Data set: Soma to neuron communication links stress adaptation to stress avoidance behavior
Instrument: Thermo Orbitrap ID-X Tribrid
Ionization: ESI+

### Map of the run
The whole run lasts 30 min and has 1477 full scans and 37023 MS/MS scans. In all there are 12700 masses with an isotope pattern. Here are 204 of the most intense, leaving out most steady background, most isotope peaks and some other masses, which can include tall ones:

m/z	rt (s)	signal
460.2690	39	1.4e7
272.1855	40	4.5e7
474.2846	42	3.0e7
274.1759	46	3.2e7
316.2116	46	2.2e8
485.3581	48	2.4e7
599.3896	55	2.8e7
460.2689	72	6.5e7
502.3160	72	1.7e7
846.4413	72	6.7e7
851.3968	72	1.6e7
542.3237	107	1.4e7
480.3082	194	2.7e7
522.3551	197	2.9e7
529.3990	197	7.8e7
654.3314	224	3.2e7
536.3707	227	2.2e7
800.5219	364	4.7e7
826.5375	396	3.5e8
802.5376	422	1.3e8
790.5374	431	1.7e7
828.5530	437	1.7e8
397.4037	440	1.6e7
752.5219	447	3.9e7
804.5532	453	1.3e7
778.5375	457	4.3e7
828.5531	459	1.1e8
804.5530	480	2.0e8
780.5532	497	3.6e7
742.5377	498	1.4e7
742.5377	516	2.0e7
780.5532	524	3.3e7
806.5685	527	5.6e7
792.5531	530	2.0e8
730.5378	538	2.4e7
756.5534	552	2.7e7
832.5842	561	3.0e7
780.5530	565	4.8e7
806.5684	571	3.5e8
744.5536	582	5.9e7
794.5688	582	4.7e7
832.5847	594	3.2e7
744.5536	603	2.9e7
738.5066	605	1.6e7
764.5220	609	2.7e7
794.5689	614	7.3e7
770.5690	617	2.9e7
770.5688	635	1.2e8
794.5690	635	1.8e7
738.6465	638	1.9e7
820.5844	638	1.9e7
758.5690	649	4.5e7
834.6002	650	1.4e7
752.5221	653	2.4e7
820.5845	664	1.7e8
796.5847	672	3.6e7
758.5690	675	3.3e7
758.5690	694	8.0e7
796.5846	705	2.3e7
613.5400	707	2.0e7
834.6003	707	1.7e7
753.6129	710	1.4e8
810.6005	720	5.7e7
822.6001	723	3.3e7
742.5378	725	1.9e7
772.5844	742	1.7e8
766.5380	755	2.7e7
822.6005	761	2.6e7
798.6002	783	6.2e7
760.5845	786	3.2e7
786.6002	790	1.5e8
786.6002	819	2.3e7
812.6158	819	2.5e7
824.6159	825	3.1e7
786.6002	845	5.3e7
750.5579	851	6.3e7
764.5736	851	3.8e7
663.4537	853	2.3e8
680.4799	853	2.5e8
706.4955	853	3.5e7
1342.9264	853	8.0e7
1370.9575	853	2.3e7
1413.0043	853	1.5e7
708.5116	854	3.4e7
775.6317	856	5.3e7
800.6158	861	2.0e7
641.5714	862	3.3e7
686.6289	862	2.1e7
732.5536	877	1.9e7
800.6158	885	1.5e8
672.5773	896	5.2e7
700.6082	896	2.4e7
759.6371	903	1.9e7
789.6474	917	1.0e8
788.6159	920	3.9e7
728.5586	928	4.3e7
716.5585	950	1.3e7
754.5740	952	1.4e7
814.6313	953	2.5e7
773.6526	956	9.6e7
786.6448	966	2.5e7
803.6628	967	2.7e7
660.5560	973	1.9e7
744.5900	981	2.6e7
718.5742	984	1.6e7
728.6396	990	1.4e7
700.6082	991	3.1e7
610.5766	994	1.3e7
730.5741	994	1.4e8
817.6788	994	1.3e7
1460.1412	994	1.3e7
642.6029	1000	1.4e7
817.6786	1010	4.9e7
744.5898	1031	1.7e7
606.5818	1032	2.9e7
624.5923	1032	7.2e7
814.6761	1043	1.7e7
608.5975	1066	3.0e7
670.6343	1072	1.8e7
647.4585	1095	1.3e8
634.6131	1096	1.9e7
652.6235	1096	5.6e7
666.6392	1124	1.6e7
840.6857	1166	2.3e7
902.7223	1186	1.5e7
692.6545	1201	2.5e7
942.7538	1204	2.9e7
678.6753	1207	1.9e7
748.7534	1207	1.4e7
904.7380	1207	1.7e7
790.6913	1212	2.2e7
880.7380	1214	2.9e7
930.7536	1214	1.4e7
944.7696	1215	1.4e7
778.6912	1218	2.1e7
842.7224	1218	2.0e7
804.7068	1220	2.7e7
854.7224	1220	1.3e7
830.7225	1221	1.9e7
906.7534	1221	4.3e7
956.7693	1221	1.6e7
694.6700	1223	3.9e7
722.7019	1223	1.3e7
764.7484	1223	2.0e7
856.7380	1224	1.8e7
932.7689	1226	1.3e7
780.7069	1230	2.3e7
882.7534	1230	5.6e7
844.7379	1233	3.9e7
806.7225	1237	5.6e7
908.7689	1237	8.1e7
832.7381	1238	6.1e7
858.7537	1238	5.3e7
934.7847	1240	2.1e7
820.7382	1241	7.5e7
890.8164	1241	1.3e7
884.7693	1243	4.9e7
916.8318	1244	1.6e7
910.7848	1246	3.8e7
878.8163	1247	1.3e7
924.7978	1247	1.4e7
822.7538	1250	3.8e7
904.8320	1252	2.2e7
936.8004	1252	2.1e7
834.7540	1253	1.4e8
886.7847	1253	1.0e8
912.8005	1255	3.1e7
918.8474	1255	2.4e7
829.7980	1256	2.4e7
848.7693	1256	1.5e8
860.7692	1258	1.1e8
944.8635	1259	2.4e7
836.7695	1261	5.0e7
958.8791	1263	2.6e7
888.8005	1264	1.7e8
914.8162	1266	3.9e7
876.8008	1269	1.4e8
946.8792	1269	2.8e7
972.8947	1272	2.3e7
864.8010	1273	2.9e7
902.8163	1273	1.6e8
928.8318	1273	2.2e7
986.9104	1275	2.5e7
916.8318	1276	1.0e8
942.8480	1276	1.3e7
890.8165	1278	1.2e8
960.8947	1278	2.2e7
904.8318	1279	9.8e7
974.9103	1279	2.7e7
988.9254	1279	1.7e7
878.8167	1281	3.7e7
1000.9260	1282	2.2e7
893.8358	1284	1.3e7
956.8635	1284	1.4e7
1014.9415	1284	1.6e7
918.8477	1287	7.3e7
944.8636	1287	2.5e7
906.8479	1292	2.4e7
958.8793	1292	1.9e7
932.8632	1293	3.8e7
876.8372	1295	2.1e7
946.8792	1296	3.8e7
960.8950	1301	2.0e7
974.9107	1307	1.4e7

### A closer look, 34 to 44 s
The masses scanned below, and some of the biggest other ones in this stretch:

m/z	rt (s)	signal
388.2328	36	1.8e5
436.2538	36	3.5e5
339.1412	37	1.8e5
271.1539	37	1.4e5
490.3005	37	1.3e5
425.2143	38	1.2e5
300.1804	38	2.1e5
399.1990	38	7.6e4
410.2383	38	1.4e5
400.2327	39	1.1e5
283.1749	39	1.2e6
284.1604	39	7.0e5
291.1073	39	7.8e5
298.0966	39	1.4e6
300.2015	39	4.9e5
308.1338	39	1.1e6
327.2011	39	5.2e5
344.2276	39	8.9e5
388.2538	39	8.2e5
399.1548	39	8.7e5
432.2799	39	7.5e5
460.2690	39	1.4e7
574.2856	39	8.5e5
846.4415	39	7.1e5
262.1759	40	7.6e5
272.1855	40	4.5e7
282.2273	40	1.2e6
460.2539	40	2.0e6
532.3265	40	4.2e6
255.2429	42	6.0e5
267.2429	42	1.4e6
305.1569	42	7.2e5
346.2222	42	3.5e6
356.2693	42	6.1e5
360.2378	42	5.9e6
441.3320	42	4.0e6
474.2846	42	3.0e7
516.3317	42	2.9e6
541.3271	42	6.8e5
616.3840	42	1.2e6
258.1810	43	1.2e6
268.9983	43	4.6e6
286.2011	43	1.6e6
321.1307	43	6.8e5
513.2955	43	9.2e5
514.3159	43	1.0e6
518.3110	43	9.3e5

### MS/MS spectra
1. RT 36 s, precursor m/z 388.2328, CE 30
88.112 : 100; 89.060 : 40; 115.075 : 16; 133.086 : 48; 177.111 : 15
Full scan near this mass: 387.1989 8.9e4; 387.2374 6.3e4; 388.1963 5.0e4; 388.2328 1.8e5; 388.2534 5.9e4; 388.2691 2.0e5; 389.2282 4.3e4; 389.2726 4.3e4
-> Ion formula probably C19H34NO7+. Confidence 0.86. The spectrum may be mixed.
Fragment ions:
177.111 C8H17O4+
133.086 C6H13O3+
115.075 C6H11O2+
89.060 C4H9O2+
88.112 C5H14N+

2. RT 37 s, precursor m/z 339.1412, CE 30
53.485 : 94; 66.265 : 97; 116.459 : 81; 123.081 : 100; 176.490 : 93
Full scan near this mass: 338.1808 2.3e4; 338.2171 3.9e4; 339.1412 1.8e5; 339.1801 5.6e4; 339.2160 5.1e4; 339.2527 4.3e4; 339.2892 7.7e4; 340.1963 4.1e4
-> The ion is C15H24NaO7+. Another ion of the same compound would help confirm this. Some main peaks are unassigned, so the spectrum may be mixed. The spectrum may be mixed.

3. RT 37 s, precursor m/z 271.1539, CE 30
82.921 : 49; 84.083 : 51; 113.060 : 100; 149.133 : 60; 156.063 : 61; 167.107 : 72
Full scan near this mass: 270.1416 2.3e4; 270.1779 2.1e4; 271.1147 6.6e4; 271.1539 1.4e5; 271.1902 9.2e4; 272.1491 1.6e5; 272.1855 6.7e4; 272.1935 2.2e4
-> The ion is C14H23O5+. Another ion of the same compound would help confirm this. Confidence 0.91.
Fragment ions:
167.107 C10H15O2+ loss of C4H8O3
149.133 C11H17+ loss of C3H6O5
113.060 C6H9O2+ loss of C8H14O3

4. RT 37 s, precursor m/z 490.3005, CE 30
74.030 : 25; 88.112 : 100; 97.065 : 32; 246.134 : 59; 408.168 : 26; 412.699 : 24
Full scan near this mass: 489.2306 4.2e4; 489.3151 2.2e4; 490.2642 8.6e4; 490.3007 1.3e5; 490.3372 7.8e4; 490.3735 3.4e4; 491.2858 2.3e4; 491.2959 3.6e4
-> Candidate ion formulas, none certain: C24H44NO9+ 0.60. Under C24H44NO9+: assigned ions: 246.134 C11H20NO5+, 97.065 C6H9O+. The spectrum may be mixed.

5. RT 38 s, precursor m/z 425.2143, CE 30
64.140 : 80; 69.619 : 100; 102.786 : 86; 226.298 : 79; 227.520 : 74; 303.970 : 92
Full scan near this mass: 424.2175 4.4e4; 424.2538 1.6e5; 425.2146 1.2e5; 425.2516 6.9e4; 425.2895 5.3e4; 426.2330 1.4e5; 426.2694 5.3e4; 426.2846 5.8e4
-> Ion formula probably C20H34NaO8+. Another ion of the same compound would help confirm this. Some main peaks are unassigned, so the spectrum may be mixed. The spectrum may be mixed.

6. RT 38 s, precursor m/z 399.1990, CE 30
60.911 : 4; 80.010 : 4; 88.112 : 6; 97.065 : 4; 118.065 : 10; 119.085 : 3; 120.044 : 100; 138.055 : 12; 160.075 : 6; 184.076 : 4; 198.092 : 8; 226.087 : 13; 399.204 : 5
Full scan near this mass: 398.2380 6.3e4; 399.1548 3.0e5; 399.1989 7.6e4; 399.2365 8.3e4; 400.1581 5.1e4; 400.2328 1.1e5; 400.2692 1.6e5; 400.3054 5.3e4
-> Small ions: 138.055 C7H8NO2+, 118.065 C8H8N+, 88.112 C5H14N+. The spectrum may be mixed.

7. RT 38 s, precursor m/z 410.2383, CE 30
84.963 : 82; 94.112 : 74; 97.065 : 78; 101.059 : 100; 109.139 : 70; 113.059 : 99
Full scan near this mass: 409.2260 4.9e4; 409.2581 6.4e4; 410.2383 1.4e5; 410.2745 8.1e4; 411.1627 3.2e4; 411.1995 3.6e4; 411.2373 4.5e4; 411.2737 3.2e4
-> Ion formula probably C18H36NO9+. Another ion of the same compound would help confirm this. Confidence 0.87.
Fragment ions:
113.059 C6H9O2+
101.059 C5H9O2+
97.065 C6H9O+

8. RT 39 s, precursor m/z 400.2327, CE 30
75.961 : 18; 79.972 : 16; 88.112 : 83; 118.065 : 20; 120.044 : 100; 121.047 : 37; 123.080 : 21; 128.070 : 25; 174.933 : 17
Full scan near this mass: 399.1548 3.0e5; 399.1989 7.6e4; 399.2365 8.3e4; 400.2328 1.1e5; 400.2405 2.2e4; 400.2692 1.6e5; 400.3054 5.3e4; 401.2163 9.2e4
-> Ion formula probably C20H34NO7+. Confidence 0.65. The spectrum may be mixed.
Possible structures for C20H33NO7 [M+H]+ (probability):
candoxatrilat, COCCOCC(CC1(C(=O)NC2CCC(C(=O)O)CC2)CCCC1)C(=O)O: 0.13
other: 0.87
Fragment ions:
128.070 C6H10NO2+
123.080 C8H11O+
120.044 C7H6NO+
118.065 C8H8N+
88.112 C5H14N+

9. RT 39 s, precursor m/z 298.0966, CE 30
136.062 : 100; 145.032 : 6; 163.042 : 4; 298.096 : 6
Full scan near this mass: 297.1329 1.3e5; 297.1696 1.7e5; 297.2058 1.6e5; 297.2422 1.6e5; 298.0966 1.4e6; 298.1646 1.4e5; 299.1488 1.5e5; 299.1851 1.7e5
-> Neutral formula C11H15N5O3S ([M+H]+); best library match 5'-methylthioadenosine, SMILES n1cn(C2OC(CSC)C(O)C2O)c2ncnc(N)c12. (5-deoxyribonucleosides).
Fragment ions:
298.096 C11H16N5O3S+ precursor
163.042 C6H11O3S+ (piece *C1OC(CSC)C(O)C1O)
145.032 C6H9O2S+ loss of C5H7N5O
136.062 C5H6N5+ protonated adenine

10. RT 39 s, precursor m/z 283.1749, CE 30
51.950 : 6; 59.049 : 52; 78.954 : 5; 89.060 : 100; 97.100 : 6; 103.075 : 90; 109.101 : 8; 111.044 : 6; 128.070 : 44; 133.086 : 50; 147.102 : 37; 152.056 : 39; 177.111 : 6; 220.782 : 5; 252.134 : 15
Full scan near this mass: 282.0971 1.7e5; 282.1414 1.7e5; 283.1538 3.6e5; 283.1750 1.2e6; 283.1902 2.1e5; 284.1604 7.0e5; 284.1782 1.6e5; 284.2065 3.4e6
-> C12H27O7+; most likely C12H26O7 as [M+H]+. No structure assigned. Confidence 0.96. Likely class: Organooxygen compounds.
Possible structures for C12H26O7 [M+H]+ (probability):
COCCOCCOCCOCCOCCOCO: 0.34
COCCOCCOCCOCCOCC(O)CO: 0.08
other: 0.58
Fragment ions:
177.111 C8H17O4+ loss of C4H10O3
147.102 C7H15O3+ loss of C5H12O4
133.086 C6H13O3+ loss of C6H14O4
111.044 C6H7O2+
109.101 C8H13+
103.075 C5H11O2+ loss of C7H16O5
97.100 C7H13+
89.060 C4H9O2+ loss of C8H18O5
59.049 C3H7O+

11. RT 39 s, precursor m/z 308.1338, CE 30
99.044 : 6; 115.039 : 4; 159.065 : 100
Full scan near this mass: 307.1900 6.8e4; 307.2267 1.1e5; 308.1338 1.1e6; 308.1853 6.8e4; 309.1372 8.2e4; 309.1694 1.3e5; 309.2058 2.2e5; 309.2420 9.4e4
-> C12H22NO8+; most likely C12H18O8 as [M+NH4]+. No structure assigned. Confidence 0.99.
Possible structures for C12H18O8 [M+NH4]+ (probability):
2,3-diacetyloxypropyl 2-acetyloxypropanoate, CC(=O)OCC(COC(=O)C(C)OC(C)=O)OC(C)=O: 0.11
2-(3-acetyloxypropanoyloxy)ethyl 3-acetyloxypropanoate, CC(=O)OCCC(=O)OCCOC(=O)CCOC(C)=O: 0.08
CC(=O)OCC(COC(C)=O)OC(=O)C(C)OC(C)=O (in silico): 0.03
5-(1,3-diacetyloxypropan-2-yloxy)-5-oxopentanoic acid, CC(=O)OCC(COC(C)=O)OC(=O)CCCC(=O)O: 0.03
other: 0.75
Fragment ions:
159.065 C7H11O4+ loss of C5H11NO4
99.044 C5H7O2+

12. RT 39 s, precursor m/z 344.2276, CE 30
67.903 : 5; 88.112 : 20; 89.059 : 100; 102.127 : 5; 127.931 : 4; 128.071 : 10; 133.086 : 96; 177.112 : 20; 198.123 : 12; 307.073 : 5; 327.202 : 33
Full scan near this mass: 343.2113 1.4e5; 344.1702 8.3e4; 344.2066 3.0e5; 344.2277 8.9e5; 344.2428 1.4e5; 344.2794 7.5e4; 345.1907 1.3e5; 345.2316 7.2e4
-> The ion is C14H34NO8+. Confidence 1.00. Likely class: Organooxygen compounds.
Fragment ions:
177.112 C8H17O4+
133.086 C6H13O3+
89.059 C4H9O2+

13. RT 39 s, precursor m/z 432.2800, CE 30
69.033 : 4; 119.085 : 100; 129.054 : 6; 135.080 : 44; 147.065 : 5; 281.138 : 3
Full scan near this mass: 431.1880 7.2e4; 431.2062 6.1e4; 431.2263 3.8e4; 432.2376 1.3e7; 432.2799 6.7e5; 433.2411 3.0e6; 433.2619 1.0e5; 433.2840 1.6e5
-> Likely Nonaethylene glycol, OCCOCCOCCOCCOCCOCCOCCOCCOCCO (C18H38O10, [M+NH4]+). Confidence 0.85. Likely class: Organooxygen compounds. A better scan would help confirm this. The spectrum may be mixed.
Possible structures for C18H38O10 [M+NH4]+ (probability):
Nonaethylene glycol, OCCOCCOCCOCCOCCOCCOCCOCCOCCO: 0.85
other: 0.15
Fragment ions:
147.065 C6H11O4+
135.080 C9H11O+
129.054 C6H9O3+
119.085 C9H11+

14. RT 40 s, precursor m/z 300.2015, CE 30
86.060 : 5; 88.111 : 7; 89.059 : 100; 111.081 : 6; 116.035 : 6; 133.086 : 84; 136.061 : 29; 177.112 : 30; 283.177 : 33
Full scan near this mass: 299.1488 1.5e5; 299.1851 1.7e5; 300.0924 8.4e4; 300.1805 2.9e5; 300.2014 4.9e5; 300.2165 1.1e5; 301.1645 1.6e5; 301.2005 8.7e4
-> Comes out with scan 10, and the two masses fit one molecule, C12H26O7, as [M+H]+ there and [M+NH4]+ here. C12H26O7, seen as [M+NH4]+; assigned to Hexaethylene glycol, OCCOCCOCCOCCOCCOCCO. Confidence 0.92.
Possible structures for C12H26O7 [M+NH4]+ (probability):
Hexaethylene glycol, OCCOCCOCCOCCOCCOCCO: 0.92
other: 0.08
Fragment ions:
133.086 C6H13O3+ (piece *CCOCCOCCO)
111.081 C7H11O+
89.059 C4H9O2+ (piece *CCOCCO)

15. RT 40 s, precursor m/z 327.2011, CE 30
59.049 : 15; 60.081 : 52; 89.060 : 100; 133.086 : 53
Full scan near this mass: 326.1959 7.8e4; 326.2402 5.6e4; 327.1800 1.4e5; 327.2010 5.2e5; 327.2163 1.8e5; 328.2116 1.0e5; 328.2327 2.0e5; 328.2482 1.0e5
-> Likely heptaethylene glycol, OCCOCCOCCOCCOCCOCCOCCO (C14H30O8, [M+H]+). Confidence 0.73. Likely class: Organooxygen compounds.
Possible structures for C14H30O8 [M+H]+ (probability):
heptaethylene glycol, OCCOCCOCCOCCOCCOCCOCCO: 0.73
other: 0.27
Fragment ions:
133.086 C6H13O3+ (piece *CCOCCOCCO)
89.060 C4H9O2+ (piece *CCOCCO)
59.049 C3H7O+

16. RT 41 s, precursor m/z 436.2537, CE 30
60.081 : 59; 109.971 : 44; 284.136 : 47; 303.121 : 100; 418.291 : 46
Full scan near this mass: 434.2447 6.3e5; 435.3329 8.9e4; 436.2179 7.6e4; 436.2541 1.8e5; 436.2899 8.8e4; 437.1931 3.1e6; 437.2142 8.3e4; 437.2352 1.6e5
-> Ion formula probably C20H38NO9+. A better scan would help confirm this. Some main peaks are unassigned, so the spectrum may be mixed.

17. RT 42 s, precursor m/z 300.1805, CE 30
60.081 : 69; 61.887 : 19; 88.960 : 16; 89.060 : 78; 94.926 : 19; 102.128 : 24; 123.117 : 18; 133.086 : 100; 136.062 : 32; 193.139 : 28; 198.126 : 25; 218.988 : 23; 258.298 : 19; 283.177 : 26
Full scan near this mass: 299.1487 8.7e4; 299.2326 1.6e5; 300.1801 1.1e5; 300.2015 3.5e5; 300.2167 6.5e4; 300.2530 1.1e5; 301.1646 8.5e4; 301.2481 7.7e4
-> The ion is C15H26NO5+. Confidence 0.99.
Fragment ions:
283.177 C15H25NO4+•
133.086 C6H13O3+ loss of C9H13NO2
123.117 C9H15+ loss of C6H11NO5
102.128 C6H16N+ loss of C9H10O5
89.060 C4H9O2+
60.081 C3H10N+

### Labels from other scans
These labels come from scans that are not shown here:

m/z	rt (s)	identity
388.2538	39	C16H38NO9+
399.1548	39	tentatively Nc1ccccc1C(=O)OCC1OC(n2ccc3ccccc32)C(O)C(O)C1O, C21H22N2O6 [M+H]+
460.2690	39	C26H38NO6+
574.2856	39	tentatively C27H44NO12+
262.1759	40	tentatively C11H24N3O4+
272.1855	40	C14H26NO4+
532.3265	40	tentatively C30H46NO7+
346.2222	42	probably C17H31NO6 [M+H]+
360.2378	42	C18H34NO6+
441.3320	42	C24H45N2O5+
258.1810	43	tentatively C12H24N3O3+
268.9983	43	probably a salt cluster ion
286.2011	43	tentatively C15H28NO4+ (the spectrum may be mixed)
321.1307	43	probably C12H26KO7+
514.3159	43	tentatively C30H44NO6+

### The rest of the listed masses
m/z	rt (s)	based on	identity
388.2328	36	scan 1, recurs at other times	tentatively C19H34NO7+ (the spectrum may be mixed) (perhaps background, or a peak's tail)
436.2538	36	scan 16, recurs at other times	tentatively C20H38NO9+ (the spectrum may be mixed) (perhaps background, or a peak's tail)
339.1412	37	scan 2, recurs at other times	probably C15H24NaO7+ (the spectrum may be mixed) (perhaps background, or a peak's tail)
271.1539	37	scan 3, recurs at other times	probably C14H23O5+ (perhaps background, or a peak's tail)
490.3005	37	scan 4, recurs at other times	unassigned (perhaps background, or a peak's tail)
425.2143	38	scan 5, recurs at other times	tentatively C20H34NaO8+ (the spectrum may be mixed) (perhaps background, or a peak's tail)
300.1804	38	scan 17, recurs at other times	C15H26NO5+ (perhaps background, or a peak's tail)
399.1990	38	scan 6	unassigned
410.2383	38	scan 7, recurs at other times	tentatively C18H36NO9+ (perhaps background, or a peak's tail)
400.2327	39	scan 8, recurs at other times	tentatively C20H34NO7+ (the spectrum may be mixed) (perhaps background, or a peak's tail)
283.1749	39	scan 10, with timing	probably [M+H]+ of the molecule that gives 300.2015 (Hexaethylene glycol), usually a lab contaminant
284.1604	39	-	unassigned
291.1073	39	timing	probably [M+H]+ of the molecule that gives 308.1338 (C12H18O8)
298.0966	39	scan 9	putatively 5'-methylthioadenosine, C11H15N5O3S [M+H]+
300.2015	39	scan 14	Hexaethylene glycol, C12H26O7 [M+NH4]+, usually a lab contaminant
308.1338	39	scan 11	probably C12H18O8 [M+NH4]+
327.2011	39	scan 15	likely heptaethylene glycol, C14H30O8 [M+H]+, usually a lab contaminant
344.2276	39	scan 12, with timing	probably [M+NH4]+ of the molecule that gives 327.2011 (likely heptaethylene glycol), usually a lab contaminant
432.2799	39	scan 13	likely Nonaethylene glycol, C18H38O10 [M+NH4]+ (the spectrum may be mixed), usually a lab contaminant
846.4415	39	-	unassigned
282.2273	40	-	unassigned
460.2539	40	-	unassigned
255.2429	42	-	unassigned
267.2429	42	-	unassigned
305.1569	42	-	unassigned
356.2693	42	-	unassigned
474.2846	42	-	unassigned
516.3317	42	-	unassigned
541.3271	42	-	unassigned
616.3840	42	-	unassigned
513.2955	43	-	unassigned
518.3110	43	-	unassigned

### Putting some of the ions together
- At 39 s, 2 masses probably come from one molecule, likely heptaethylene glycol (C14H30O8), usually a lab contaminant: 327.2011 [M+H]+ and 344.2276 [M+NH4]+.
- At 39 s, 2 masses probably come from one molecule, Hexaethylene glycol (C12H26O7), usually a lab contaminant: 300.2015 [M+NH4]+ and 283.1749 [M+H]+.
- At 39 s, 2 masses probably come from one molecule, C12H18O8: 308.1338 [M+NH4]+ and 291.1073 [M+H]+.